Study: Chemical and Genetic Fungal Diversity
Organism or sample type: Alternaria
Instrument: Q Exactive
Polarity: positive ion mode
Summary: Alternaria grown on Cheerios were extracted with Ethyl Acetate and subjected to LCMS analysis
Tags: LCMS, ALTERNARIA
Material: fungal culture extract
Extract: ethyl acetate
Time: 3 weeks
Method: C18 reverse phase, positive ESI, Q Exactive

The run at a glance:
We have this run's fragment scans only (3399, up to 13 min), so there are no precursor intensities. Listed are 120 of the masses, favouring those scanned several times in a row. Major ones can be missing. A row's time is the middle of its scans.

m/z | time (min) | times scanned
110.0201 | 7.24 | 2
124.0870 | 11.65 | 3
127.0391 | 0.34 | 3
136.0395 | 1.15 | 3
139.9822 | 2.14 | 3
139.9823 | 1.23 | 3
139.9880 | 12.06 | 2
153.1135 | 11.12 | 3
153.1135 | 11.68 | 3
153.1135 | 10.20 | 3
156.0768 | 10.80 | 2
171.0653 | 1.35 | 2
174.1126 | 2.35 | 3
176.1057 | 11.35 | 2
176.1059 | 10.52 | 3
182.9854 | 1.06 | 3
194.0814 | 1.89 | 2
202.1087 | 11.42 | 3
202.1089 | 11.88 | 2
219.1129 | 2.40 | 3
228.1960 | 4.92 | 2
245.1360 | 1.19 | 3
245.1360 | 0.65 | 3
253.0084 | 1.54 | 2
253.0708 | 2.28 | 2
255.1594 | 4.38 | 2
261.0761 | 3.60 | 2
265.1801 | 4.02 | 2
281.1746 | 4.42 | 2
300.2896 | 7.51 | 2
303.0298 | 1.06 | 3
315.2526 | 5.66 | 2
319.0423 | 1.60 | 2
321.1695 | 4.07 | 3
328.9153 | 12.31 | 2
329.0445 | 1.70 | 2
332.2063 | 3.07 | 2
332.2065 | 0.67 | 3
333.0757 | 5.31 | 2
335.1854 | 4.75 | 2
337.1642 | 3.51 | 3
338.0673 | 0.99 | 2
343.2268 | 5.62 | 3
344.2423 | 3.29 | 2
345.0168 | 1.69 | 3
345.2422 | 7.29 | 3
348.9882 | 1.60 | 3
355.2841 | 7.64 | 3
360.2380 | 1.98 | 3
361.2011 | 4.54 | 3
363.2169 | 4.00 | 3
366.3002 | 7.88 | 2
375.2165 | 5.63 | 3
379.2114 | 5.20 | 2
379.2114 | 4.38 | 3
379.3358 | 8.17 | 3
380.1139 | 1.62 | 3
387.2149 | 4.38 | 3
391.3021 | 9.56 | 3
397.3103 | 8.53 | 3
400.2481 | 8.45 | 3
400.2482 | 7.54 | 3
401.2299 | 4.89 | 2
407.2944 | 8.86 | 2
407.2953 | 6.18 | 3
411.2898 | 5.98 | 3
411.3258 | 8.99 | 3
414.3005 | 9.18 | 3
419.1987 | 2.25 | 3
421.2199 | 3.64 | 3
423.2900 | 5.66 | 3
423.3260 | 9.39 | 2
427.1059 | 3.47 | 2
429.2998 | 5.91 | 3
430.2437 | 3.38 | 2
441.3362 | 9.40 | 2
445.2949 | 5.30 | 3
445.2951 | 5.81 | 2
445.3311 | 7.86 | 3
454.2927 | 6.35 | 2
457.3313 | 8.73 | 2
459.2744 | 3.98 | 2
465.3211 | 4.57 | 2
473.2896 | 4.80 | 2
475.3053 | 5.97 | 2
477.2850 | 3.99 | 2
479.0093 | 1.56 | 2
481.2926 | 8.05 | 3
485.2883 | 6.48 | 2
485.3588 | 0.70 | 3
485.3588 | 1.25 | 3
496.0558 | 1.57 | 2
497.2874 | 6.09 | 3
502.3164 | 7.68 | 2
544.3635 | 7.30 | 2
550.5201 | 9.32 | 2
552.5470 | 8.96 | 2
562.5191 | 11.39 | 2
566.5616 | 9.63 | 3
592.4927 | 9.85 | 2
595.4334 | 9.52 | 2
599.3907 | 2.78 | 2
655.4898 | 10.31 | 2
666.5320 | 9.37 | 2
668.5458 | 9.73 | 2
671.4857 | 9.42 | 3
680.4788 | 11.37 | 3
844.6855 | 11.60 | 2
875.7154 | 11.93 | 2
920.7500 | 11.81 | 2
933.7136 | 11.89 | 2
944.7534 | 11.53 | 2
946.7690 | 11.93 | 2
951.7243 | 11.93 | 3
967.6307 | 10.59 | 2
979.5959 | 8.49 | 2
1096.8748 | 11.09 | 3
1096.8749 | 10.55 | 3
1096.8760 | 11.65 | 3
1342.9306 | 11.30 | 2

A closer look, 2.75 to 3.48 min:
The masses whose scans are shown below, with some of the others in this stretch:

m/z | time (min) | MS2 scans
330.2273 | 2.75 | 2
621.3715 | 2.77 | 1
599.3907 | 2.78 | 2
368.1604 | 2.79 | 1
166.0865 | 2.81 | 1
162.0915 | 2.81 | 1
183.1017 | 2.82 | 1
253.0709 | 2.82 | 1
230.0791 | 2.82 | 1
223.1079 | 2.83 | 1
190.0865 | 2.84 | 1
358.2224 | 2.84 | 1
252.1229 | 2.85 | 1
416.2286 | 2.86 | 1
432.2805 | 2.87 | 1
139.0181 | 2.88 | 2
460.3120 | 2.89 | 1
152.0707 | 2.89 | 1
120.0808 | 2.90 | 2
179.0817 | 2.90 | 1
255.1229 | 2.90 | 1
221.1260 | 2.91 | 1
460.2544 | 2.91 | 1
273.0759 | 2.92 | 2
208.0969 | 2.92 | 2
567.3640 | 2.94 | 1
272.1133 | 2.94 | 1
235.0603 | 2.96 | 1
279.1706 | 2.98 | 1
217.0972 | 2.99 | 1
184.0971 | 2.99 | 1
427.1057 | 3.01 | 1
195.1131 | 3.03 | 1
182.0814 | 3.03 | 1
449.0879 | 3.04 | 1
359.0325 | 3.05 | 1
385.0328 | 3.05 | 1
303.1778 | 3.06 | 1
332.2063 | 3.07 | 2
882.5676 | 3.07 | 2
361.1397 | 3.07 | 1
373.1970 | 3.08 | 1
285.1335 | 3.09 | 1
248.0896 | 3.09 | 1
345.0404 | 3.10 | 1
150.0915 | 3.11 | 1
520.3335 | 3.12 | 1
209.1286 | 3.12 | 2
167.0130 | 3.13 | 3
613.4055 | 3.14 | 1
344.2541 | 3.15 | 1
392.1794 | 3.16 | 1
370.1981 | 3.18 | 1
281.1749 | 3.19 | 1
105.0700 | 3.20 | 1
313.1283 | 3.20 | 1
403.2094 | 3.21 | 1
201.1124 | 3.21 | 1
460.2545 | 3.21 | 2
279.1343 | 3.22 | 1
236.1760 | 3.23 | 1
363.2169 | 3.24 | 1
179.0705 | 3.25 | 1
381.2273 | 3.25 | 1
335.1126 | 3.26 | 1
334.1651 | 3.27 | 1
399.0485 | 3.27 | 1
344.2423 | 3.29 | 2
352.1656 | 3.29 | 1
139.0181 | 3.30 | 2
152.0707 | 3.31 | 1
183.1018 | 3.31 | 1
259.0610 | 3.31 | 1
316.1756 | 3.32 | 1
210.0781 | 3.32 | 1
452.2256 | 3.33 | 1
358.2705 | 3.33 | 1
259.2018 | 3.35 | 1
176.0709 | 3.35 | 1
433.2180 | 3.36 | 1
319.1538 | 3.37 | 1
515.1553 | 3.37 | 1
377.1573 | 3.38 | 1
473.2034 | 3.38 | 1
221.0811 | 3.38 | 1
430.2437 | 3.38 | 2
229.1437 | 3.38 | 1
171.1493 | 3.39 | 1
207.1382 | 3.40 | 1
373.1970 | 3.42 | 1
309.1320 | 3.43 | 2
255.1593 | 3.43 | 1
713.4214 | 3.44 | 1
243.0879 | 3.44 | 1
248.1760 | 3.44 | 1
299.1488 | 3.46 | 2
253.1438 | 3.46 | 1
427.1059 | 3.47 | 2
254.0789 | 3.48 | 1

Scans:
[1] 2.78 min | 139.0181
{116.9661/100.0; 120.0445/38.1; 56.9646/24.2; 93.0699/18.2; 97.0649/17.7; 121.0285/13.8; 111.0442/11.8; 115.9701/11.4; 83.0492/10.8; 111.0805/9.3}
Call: Formula: undetermined. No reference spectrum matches.

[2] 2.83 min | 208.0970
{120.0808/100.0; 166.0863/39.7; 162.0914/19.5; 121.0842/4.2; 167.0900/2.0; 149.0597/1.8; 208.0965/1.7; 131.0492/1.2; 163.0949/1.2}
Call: [M+H]+, C11H13NO3, CC(=O)NC(Cc1ccccc1)C(=O)O, N-acetylphenylalanine [level 2].
Annotated peaks:
  120.0808 = C8H10N+ phenylalanine immonium
  131.0492 = C9H7O+
  149.0597 = C9H9O2+ (*C(Cc1ccccc1)C(=O)O)
  162.0914 = C10H12NO+
  166.0863 = C9H12NO2+
  208.0965 = C11H14NO3+ (precursor)

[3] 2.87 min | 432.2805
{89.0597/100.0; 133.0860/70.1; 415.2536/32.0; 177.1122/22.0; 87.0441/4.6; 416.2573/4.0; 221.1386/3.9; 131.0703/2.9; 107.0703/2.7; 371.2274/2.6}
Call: [M+NH4]+ of C18H38O10, probably Nonaethylene glycol, OCCOCCOCCOCCOCCOCCOCCOCCOCCO.
Candidates for C18H38O10 [M+NH4]+, with the chance of each:
  Nonaethylene glycol, OCCOCCOCCOCCOCCOCCOCCOCCOCCO: 88%
  not listed: 12%
Annotated peaks:
  87.0441 = C4H7O2+
  89.0597 = C4H9O2+ (*CCOCCO)
  133.0860 = C6H13O3+ (*CCOCCOCCO)
  177.1122 = C8H17O4+ (*CCOCCOCCOCCO)
  415.2536 = C18H39O10+

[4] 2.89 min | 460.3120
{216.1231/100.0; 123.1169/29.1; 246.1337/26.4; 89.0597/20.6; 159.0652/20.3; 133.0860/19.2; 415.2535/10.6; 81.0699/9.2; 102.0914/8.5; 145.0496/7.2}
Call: Ion formula probably C20H46NO10+. A better scan would help confirm this.
Annotated peaks:
  81.0699 = C6H9+
  89.0597 = C4H9O2+
  123.1169 = C9H15+
  133.0860 = C6H13O3+
  145.0496 = C6H9O4+
  159.0652 = C7H11O4+
  216.1231 = C10H18NO4+
  246.1337 = C11H20NO5+
  415.2535 = C18H39O10+

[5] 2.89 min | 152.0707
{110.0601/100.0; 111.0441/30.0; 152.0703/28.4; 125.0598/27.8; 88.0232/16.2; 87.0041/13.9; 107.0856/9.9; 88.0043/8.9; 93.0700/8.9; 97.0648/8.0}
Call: Ion C8H10NO2+, likely [M+H]+ of C8H9NO2; structure open.
Candidates for C8H9NO2 [M+H]+, with the chance of each:
  Acetaminophen, CC(=O)Nc1ccc(O)cc1: 30%
  3-Acetamidophenol, CC(=O)Nc1cccc(O)c1: 8%
  not listed: 62%
Annotated peaks:
  93.0700 = C7H9+
  97.0648 = C6H9O+
  110.0601 = C6H8NO+
  111.0441 = C6H7O2+
  125.0598 = C7H9O2+
  152.0703 = C8H10NO2+ (precursor)

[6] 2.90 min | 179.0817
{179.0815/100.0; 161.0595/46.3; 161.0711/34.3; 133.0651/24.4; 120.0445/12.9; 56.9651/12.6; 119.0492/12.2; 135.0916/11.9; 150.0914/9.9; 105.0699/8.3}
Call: Ion formula C9H11N2O2+; adduct and structure open.

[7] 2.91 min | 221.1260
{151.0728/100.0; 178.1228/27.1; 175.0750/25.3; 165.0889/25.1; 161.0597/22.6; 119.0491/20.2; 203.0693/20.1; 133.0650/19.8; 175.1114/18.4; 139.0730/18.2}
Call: Formula: undetermined. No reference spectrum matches.

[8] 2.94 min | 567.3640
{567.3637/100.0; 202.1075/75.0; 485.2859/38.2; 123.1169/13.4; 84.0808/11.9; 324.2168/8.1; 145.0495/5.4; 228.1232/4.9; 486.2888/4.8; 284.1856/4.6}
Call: Ion C30H51N2O8+, likely [M+H]+ of C30H50N2O8; structure open.
Annotated peaks:
  84.0808 = C5H10N+
  123.1169 = C9H15+
  145.0495 = C6H9O4+
  202.1075 = C9H16NO4+
  228.1232 = C11H18NO4+
  284.1856 = C15H26NO4+
  324.2168 = C18H30NO4+
  485.2859 = C24H41N2O8+
  567.3637 = C30H51N2O8+ (precursor)

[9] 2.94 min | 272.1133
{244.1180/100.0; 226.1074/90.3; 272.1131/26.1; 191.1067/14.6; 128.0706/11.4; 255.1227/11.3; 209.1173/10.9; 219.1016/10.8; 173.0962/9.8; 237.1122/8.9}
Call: Ion formula probably C12H18NO6+. A better scan would help confirm this.
Annotated peaks:
  128.0706 = C6H10NO2+
  226.1074 = C11H16NO4+
  244.1180 = C11H18NO5+
  272.1131 = C12H18NO6+ (precursor)

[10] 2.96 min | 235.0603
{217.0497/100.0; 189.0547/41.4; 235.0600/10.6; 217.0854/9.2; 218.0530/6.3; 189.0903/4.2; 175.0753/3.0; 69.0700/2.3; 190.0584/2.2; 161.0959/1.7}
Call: Level 3: related to the [M+H-H2O]+ ion of Tropic acid, O=C(O)C(CO)c1ccccc1, with +C3H2O3 (+86.0004 Da). Ion formula C12H11O5+. The scaffold is a hypothesis.
Annotated peaks:
  189.0547 = C11H9O3+
  217.0497 = C12H9O4+
  235.0600 = C12H11O5+ (precursor)

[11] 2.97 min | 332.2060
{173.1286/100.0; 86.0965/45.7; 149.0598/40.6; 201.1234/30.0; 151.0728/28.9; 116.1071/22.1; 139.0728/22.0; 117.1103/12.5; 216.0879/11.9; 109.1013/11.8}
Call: Ion formula probably C16H30NO6+. A better scan would help confirm this. Some main peaks are unassigned, so the spectrum may be mixed.

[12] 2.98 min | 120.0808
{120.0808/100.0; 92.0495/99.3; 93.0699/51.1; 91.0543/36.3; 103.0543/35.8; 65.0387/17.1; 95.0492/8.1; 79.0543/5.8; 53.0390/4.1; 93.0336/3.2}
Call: Ion formula C8H10N+; adduct and structure open.
Annotated peaks:
  53.0390 = C4H5+
  65.0387 = C5H5+
  79.0543 = C6H7+
  91.0543 = C7H7+
  92.0495 = C6H6N+
  93.0699 = C7H9+
  103.0543 = C8H7+
  120.0808 = C8H10N+ (precursor)

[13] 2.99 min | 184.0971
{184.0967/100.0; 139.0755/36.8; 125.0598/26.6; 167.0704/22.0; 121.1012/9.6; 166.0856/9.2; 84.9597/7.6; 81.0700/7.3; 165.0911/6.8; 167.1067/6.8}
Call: Ion formula C9H14NO3+; adduct and structure open.
Annotated peaks:
  81.0700 = C6H9+
  125.0598 = C7H9O2+
  139.0755 = C8H11O2+
  166.0856 = C9H12NO2+
  167.0704 = C9H11O3+
  184.0967 = C9H14NO3+ (precursor)

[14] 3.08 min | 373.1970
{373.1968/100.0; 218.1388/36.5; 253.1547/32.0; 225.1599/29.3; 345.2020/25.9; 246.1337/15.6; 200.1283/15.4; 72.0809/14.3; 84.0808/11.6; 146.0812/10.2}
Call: Ion C17H29N2O7+, likely [M+H]+ of C17H28N2O7; structure open.
Annotated peaks:
  72.0809 = C4H10N+
  84.0808 = C5H10N+
  146.0812 = C6H12NO3+
  200.1283 = C10H18NO3+
  218.1388 = C10H20NO4+
  225.1599 = C12H21N2O2+
  246.1337 = C11H20NO5+
  253.1547 = C13H21N2O3+
  345.2020 = C16H29N2O6+
  373.1968 = C17H29N2O7+ (precursor)

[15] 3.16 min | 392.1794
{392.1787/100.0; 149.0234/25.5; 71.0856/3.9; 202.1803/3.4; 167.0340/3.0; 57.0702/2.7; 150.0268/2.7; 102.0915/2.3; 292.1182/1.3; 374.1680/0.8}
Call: Ion C17H27N3NaO6+, likely [M+Na]+ of C17H27N3O6; structure open. Another ion of the same compound would help confirm this.
Annotated peaks:
  57.0702 = C4H9+
  71.0856 = C5H11+
  102.0915 = C5H12NO+
  149.0234 = C8H5O3+
  167.0340 = C8H7O4+
  202.1803 = C11H24NO2+
  292.1182 = C15H18NO5+
  392.1787 = C17H27N3NaO6+ (precursor)

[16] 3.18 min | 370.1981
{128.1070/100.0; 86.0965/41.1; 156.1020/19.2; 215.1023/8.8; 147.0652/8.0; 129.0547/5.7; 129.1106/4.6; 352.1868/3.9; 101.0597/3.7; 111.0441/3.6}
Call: Comes out with scan 15, and the two masses fit one molecule, C17H27N3O6, as [M+Na]+ there and [M+H]+ here. So this ion is probably C17H28N3O6+.
Annotated peaks:
  86.0965 = C5H12N+
  128.1070 = C7H14NO+
  129.0547 = C6H9O3+
  147.0652 = C6H11O4+
  156.1020 = C8H14NO2+
  215.1023 = C9H15N2O4+

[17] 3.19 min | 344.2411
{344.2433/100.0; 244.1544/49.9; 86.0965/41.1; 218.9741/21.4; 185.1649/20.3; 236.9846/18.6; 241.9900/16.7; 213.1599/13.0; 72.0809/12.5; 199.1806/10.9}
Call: By mass alone: 86.0965 C5H12N+, 72.0809 C4H10N+. Formula: undetermined. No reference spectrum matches.

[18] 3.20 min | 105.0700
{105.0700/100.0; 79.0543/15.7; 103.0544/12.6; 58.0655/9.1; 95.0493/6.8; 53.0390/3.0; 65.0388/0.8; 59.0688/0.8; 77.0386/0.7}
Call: Ion formula C8H9+; adduct and structure open.

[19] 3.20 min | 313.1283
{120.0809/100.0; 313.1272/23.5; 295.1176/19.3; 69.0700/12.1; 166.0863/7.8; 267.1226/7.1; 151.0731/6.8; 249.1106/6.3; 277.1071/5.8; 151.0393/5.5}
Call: Losses from the precursor: H2O to 295.1176. By mass alone: 166.0863 C9H12NO2+, 120.0809 C8H10N+, 69.0700 C5H9+. Formula: undetermined. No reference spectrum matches.

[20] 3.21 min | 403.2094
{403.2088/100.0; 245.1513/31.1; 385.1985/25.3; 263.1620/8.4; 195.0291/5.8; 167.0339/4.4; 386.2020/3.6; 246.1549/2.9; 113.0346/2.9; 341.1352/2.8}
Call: Ion C21H32NaO6+, likely [M+Na]+ of C21H32O6; structure open.
Annotated peaks:
  167.0339 = C8H7O4+
  195.0291 = C9H7O5+
  245.1513 = C14H22NaO2+
  263.1620 = C14H24NaO3+
  385.1985 = C21H30NaO5+
  403.2088 = C21H32NaO6+ (precursor)

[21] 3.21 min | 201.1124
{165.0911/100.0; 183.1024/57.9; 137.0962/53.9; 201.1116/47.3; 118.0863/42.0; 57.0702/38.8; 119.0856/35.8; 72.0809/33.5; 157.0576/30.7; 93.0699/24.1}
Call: Ion C10H17O4+, likely [M+H]+ of C10H16O4; structure open.
Annotated peaks:
  57.0702 = C4H9+
  93.0699 = C7H9+
  119.0856 = C9H11+
  137.0962 = C9H13O+
  165.0911 = C10H13O2+
  183.1024 = C10H15O3+
  201.1116 = C10H17O4+ (precursor)

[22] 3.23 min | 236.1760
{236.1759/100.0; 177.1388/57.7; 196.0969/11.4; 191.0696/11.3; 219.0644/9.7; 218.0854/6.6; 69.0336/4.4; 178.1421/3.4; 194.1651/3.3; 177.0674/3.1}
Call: Ion formula probably C13H22N3O+. The call may need more than this one scan.
Annotated peaks:
  69.0336 = C4H5O+
  177.1388 = C11H17N2+
  194.1651 = C11H20N3+
  236.1759 = C13H22N3O+ (precursor)

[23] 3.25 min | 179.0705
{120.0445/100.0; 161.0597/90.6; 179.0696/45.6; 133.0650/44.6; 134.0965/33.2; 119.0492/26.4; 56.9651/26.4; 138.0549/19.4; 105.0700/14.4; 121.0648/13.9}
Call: Ion C10H11O3+, likely [M+H]+ of C10H10O3; structure open.

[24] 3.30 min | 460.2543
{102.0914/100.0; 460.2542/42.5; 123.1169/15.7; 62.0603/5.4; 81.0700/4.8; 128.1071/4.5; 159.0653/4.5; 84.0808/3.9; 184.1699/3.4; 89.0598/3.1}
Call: Ion formula probably C22H38NO9+. A better scan would help confirm this.
Annotated peaks:
  62.0603 = C2H8NO+
  81.0700 = C6H9+
  102.0914 = C5H12NO+
  123.1169 = C9H15+
  128.1071 = C7H14NO+
  159.0653 = C7H11O4+
  460.2542 = C22H38NO9+ (precursor)

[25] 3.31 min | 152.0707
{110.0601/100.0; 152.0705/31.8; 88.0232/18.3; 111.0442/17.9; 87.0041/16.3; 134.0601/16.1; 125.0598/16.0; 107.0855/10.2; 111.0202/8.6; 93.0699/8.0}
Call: Ion C8H10NO2+, likely [M+H]+ of C8H9NO2; structure open.
Candidates for C8H9NO2 [M+H]+, with the chance of each:
  Acetaminophen, CC(=O)Nc1ccc(O)cc1: 17%
  3-Acetamidophenol, CC(=O)Nc1cccc(O)c1: 8%
  not listed: 75%
Annotated peaks:
  93.0699 = C7H9+
  110.0601 = C6H8NO+
  111.0442 = C6H7O2+
  125.0598 = C7H9O2+
  134.0601 = C8H8NO+
  152.0705 = C8H10NO2+ (precursor)

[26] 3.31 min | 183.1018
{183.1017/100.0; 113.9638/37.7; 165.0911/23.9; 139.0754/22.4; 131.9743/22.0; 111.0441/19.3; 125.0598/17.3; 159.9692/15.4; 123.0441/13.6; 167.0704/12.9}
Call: Ion C10H15O3+, likely [M+H]+ of C10H14O3; structure open.
Candidates for C10H14O3 [M+H]+, with the chance of each:
  Ramulosin, CC1CC2CCCC(O)=C2C(=O)O1: 10%
  not listed: 90%
Annotated peaks:
  111.0441 = C6H7O2+
  123.0441 = C7H7O2+
  125.0598 = C7H9O2+
  139.0754 = C8H11O2+
  165.0911 = C10H13O2+
  167.0704 = C9H11O3+
  183.1017 = C10H15O3+ (precursor)

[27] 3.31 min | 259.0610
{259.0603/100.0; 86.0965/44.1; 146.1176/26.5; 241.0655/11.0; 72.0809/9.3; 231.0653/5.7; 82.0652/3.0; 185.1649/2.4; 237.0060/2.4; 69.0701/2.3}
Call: Losses from the precursor: CO to 231.0653. By mass alone: 82.0652 C5H8N+, 72.0809 C4H10N+. Formula: undetermined. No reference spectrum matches.

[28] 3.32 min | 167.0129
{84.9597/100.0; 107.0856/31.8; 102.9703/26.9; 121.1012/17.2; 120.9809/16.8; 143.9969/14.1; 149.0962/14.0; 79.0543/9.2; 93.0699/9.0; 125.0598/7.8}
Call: Reads as inorganic or metal-containing ion. A better scan would help confirm this.

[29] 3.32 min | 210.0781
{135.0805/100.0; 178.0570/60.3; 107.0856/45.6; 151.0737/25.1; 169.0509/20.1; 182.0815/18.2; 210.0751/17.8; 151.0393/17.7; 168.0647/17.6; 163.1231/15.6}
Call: By mass alone: 169.0509 C9H5N4+, 135.0805 C9H11O+, 107.0856 C8H11+. Formula: undetermined. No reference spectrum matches.

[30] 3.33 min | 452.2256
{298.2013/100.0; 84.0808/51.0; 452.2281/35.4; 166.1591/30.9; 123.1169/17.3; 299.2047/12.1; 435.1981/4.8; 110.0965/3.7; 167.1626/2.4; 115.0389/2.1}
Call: [M+Na]+ of C21H35NO8; best candidate, uncertain: COC(=O)CCC(=O)OCCN1C(C)(C)CC(OC(=O)CCC(=O)OC)CC1(C)C.
Candidates for C21H35NO8 [M+Na]+, with the chance of each:
  COC(=O)CCC(=O)OCCN1C(C)(C)CC(OC(=O)CCC(=O)OC)CC1(C)C: 52%
  not listed: 48%
Annotated peaks:
  84.0808 = C5H10N+
  123.1169 = C9H15+
  166.1591 = C11H20N+
  298.2013 = C16H28NO4+
  435.1981 = C21H32NaO8+
  452.2281 = C21H35NNaO8+ (precursor)

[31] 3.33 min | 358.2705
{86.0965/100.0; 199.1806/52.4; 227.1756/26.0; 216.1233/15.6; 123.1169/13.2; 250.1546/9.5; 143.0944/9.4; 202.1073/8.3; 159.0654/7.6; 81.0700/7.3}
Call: Tentatively Leu-Leu-Ile, CCC(C)C(NC(=O)C(CC(C)C)NC(=O)C(N)CC(C)C)C(=O)O or a related isomer (C18H35N3O4, [M+H]+).
Annotated peaks:
  81.0700 = C6H9+
  86.0965 = C5H12N+
  123.1169 = C9H15+
  159.0654 = C7H11O4+
  199.1806 = C11H23N2O+
  202.1073 = C9H16NO4+
  216.1233 = C10H18NO4+
  227.1756 = C12H23N2O2+

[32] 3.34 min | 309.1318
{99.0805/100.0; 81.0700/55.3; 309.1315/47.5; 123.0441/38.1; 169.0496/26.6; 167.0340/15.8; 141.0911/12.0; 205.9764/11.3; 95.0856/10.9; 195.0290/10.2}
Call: [M+H]+ of C16H20O6; best candidate, uncertain: 11-Hydroxycurvularin, CC1CCCC(O)CC(=O)c2c(O)cc(O)cc2CC(=O)O1.
Candidates for C16H20O6 [M+H]+, with the chance of each:
  11-Hydroxycurvularin, CC1CCCC(O)CC(=O)c2c(O)cc(O)cc2CC(=O)O1: 68%
  Curvulone C, CC1CCCC(CC(=O)c2c(O)cc(O)cc2CC(=O)O)O1: 9%
  Sumalactone D, CC(O)C1CCCCC(=O)c2c(O)cc(O)cc2CC(=O)O1: 4%
  not listed: 19%
Annotated peaks:
  81.0700 = C6H9+
  95.0856 = C7H11+
  99.0805 = C6H11O+
  123.0441 = C7H7O2+
  141.0911 = C8H13O2+
  167.0340 = C8H7O4+
  169.0496 = C8H9O4+
  195.0290 = C9H7O5+
  309.1315 = C16H21O6+ (precursor)

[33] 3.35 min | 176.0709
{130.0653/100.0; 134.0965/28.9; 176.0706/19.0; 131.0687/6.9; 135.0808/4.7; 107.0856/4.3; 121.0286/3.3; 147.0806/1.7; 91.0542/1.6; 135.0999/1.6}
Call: [M+H]+ of C10H9NO2, probably Indole-3-acetic acid, O=C(O)Cc1c[nH]c2ccccc12.
Candidates for C10H9NO2 [M+H]+, with the chance of each:
  Indole-3-acetic acid, O=C(O)Cc1c[nH]c2ccccc12: 73%
  not listed: 27%
Annotated peaks:
  130.0653 = C9H8N+ indolylmethyl (quinolinium)
  176.0706 = C10H10NO2+ (precursor)

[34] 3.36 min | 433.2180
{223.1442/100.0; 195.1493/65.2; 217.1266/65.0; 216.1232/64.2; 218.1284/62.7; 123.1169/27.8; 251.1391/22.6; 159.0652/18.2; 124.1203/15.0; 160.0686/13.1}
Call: By mass alone: 159.0652 C7H11O4+, 123.1169 C9H15+. Formula: undetermined. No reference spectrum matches.

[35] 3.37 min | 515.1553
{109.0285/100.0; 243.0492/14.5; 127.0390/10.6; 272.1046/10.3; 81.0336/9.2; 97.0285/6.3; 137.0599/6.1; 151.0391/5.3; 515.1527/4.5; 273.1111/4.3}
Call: By mass alone: 137.0599 C8H9O2+, 127.0390 C6H7O3+, 109.0285 C6H5O2+, 97.0285 C5H5O2+, 81.0336 C5H5O+. Formula: undetermined. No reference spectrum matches.

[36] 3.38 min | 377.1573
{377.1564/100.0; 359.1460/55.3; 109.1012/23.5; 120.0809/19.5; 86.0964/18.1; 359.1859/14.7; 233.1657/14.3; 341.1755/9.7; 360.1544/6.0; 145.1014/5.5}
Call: Losses from the precursor: H2O to 359.1460. By mass alone: 145.1014 C11H13+, 120.0809 C8H10N+, 109.1012 C8H13+, 86.0964 C5H12N+. Formula: undetermined. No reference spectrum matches.

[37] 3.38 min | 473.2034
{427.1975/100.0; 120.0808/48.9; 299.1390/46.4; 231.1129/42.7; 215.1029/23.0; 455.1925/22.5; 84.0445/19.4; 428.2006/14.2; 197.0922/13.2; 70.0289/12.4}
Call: Ion C23H29N4O7+, likely [M+H]+ of C23H28N4O7; structure open.
Annotated peaks:
  70.0289 = C3H4NO+
  84.0445 = C4H6NO+
  120.0808 = C8H10N+
  197.0922 = C9H13N2O3+
  215.1029 = C9H15N2O4+
  231.1129 = C13H15N2O2+
  299.1390 = C17H19N2O3+
  427.1975 = C22H27N4O5+
  455.1925 = C23H27N4O6+

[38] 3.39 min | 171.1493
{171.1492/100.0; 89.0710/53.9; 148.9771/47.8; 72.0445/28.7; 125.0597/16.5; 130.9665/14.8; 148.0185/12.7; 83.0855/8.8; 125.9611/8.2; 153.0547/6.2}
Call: Tentatively 3-Cyclohexyl-1,1-dimethylurea, CN(C)C(=O)NC1CCCCC1 or a related isomer (C9H18N2O, [M+H]+).

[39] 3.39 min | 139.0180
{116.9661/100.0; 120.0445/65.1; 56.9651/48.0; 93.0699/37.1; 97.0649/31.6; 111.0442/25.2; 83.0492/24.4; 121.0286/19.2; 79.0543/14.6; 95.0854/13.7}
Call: Formula: undetermined. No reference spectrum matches.

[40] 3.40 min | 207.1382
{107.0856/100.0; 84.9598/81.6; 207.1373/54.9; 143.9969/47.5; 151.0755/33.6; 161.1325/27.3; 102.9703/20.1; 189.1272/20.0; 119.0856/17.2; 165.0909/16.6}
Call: Losses from the precursor: H2O to 189.1272, C3H6 to 165.0909, CH2O2 to 161.1325, C4H8 to 151.0755. By mass alone: 161.1325 C12H17+, 151.0755 C9H11O2+, 119.0856 C9H11+, 107.0856 C8H11+. Formula: undetermined. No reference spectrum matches.

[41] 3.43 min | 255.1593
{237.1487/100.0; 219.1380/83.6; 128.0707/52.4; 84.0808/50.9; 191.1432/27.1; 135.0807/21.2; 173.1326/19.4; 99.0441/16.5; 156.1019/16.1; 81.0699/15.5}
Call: Losses from the precursor: H2O to 237.1487, 2 H2O to 219.1380, CH2O2 + H2O to 191.1432. By mass alone: 135.0807 C9H11O+, 99.0441 C5H7O2+, 84.0808 C5H10N+, 81.0699 C6H9+. Formula: undetermined. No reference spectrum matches.

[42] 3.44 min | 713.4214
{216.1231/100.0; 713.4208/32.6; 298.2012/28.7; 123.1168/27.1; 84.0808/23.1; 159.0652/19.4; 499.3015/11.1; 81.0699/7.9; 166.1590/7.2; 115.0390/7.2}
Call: Ion formula probably C36H61N2O12+.
Annotated peaks:
  81.0699 = C6H9+
  84.0808 = C5H10N+
  115.0390 = C5H7O3+
  123.1168 = C9H15+
  159.0652 = C7H11O4+
  166.1590 = C11H20N+
  216.1231 = C10H18NO4+
  298.2012 = C16H28NO4+
  499.3015 = C25H43N2O8+
  713.4208 = C36H61N2O12+ (precursor)

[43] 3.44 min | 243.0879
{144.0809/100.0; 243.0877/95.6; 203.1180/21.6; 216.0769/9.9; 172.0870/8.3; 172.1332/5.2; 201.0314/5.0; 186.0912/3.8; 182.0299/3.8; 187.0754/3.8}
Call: [M+H]+ of C12H10N4O2, probably lumichrome, Cc1cc2nc3[nH]c(=O)[nH]c(=O)c3nc2cc1C. A better scan would help confirm this.
Candidates for C12H10N4O2 [M+H]+, with the chance of each:
  lumichrome, Cc1cc2nc3[nH]c(=O)[nH]c(=O)c3nc2cc1C: 88%
  not listed: 12%
Annotated peaks:
  144.0809 = C10H10N+
  172.0870 = C10H10N3+
  216.0769 = C11H10N3O2+
  243.0877 = C12H11N4O2+ (precursor)

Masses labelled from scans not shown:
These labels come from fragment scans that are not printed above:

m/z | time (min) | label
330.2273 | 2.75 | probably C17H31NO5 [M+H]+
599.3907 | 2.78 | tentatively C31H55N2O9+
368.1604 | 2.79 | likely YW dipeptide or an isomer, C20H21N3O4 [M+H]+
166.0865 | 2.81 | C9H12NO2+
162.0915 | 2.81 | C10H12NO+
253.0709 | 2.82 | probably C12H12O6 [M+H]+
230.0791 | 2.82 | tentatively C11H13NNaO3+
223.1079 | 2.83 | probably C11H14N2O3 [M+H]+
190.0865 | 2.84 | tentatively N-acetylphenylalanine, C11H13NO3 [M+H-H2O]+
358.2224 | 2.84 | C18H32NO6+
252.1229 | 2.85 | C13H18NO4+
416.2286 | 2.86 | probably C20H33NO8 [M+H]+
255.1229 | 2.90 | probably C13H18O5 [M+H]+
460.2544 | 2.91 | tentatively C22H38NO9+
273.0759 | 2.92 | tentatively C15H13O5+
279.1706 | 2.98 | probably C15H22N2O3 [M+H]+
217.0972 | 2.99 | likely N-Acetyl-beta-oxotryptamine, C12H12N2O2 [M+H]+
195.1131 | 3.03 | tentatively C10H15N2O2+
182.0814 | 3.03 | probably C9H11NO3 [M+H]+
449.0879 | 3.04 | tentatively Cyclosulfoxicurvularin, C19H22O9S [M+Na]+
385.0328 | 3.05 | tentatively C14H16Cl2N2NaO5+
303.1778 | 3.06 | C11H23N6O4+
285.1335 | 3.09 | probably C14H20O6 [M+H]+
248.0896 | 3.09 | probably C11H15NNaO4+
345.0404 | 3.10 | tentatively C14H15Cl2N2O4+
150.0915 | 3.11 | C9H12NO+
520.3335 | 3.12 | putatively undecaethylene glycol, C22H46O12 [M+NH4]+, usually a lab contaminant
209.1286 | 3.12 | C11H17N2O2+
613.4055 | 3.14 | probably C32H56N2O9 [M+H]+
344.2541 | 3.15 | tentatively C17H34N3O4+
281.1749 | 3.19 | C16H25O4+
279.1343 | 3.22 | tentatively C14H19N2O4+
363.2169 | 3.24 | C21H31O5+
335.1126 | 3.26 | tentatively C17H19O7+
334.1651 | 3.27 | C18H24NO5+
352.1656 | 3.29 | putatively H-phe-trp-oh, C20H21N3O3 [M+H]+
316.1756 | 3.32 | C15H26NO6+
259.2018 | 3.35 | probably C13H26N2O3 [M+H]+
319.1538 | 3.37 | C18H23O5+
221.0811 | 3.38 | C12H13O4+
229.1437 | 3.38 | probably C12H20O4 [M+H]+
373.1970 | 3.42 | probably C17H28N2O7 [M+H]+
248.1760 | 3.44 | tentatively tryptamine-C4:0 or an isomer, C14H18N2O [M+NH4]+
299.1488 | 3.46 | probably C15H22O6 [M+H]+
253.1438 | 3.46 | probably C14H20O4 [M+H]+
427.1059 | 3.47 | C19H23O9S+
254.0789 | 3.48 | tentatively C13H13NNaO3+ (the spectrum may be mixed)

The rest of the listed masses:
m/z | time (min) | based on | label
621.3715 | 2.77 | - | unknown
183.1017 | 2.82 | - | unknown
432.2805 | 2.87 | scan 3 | likely Nonaethylene glycol, C18H38O10 [M+NH4]+, usually a lab contaminant
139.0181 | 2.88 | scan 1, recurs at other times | unknown (perhaps background, or a peak's tail)
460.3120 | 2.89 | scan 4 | tentatively C20H46NO10+
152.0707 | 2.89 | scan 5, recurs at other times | probably C8H9NO2 [M+H]+ (perhaps background, or a peak's tail)
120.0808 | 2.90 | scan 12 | C8H10N+
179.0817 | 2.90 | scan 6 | probably C9H11N2O2+
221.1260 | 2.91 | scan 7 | unknown
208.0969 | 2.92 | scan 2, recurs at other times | putatively N-acetylphenylalanine, C11H13NO3 [M+H]+ (perhaps background, or a peak's tail)
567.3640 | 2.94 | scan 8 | probably C30H50N2O8 [M+H]+
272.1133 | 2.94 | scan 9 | tentatively C12H18NO6+
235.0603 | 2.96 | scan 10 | C12H11O5+
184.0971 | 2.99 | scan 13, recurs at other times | C9H14NO3+ (perhaps background, or a peak's tail)
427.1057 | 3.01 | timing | probably [M+H]+ of the molecule that gives 449.0879 (tentatively Cyclosulfoxicurvularin)
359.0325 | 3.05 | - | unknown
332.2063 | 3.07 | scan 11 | tentatively C16H30NO6+ (the spectrum may be mixed)
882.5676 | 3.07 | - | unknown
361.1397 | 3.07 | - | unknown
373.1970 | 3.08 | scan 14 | probably C17H28N2O7 [M+H]+
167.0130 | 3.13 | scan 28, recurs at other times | probably an inorganic or metal-containing ion (perhaps background, or a peak's tail)
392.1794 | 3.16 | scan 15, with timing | probably [M+Na]+ of the molecule that gives 370.1981 (C17H27N3O6)
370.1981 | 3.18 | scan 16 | probably C17H27N3O6 [M+H]+
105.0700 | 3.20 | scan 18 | probably C8H9+
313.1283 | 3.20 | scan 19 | unknown
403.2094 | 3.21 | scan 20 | probably C21H32O6 [M+Na]+
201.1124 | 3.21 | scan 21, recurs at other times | probably C10H16O4 [M+H]+ (perhaps background, or a peak's tail)
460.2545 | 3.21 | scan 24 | tentatively C22H38NO9+
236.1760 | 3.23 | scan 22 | tentatively C13H22N3O+
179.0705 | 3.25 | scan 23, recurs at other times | probably C10H10O3 [M+H]+ (perhaps background, or a peak's tail)
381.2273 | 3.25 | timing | probably [M+H]+ of the molecule that gives 403.2094 (C21H32O6)
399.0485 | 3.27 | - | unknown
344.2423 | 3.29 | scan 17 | unknown
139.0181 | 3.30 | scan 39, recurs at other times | unknown (perhaps background, or a peak's tail)
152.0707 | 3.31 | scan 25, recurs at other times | probably C8H9NO2 [M+H]+ (perhaps background, or a peak's tail)
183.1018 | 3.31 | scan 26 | probably C10H14O3 [M+H]+
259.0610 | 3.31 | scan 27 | unknown
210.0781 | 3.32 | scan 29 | unknown
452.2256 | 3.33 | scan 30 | tentatively COC(=O)CCC(=O)OCCN1C(C)(C)CC(OC(=O)CCC(=O)OC)CC1(C)C, C21H35NO8 [M+Na]+, usually a lab contaminant
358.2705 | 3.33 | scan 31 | tentatively Leu-Leu-Ile or an isomer, C18H35N3O4 [M+H]+
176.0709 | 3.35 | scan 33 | likely Indole-3-acetic acid, C10H9NO2 [M+H]+
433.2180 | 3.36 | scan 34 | unknown
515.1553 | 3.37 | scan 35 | unknown
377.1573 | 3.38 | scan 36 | unknown
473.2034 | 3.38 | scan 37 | probably C23H28N4O7 [M+H]+
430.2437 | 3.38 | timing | probably [M+H]+ of the molecule that gives 452.2256 (C21H35NO8), usually a lab contaminant
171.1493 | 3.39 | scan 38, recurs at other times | tentatively 3-Cyclohexyl-1,1-dimethylurea or an isomer, C9H18N2O [M+H]+ (perhaps background, or a peak's tail)
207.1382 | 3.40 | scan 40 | unknown
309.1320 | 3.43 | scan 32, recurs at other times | tentatively 11-Hydroxycurvularin, C16H20O6 [M+H]+ (perhaps background, or a peak's tail)
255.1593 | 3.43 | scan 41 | unknown
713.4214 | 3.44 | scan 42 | tentatively C36H61N2O12+
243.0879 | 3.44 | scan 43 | likely lumichrome, C12H10N4O2 [M+H]+

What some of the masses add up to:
- At 3.04 min, 2 masses probably come from one molecule, tentatively Cyclosulfoxicurvularin (C19H22O9S): 449.0879 [M+Na]+ and 427.1057 [M+H]+.
- At 3.18 min, 2 masses probably come from one molecule, C17H27N3O6: 370.1981 [M+H]+ and 392.1794 [M+Na]+.
- At 3.21 min, 2 masses probably come from one molecule, C21H32O6: 403.2094 [M+Na]+ and 381.2273 [M+H]+.
- At 3.33 min, 2 masses probably come from one molecule, tentatively COC(=O)CCC(=O)OCCN1C(C)(C)CC(OC(=O)CCC(=O)OC)CC1(C)C (C21H35NO8), usually a lab contaminant: 452.2256 [M+Na]+ and 430.2437 [M+H]+.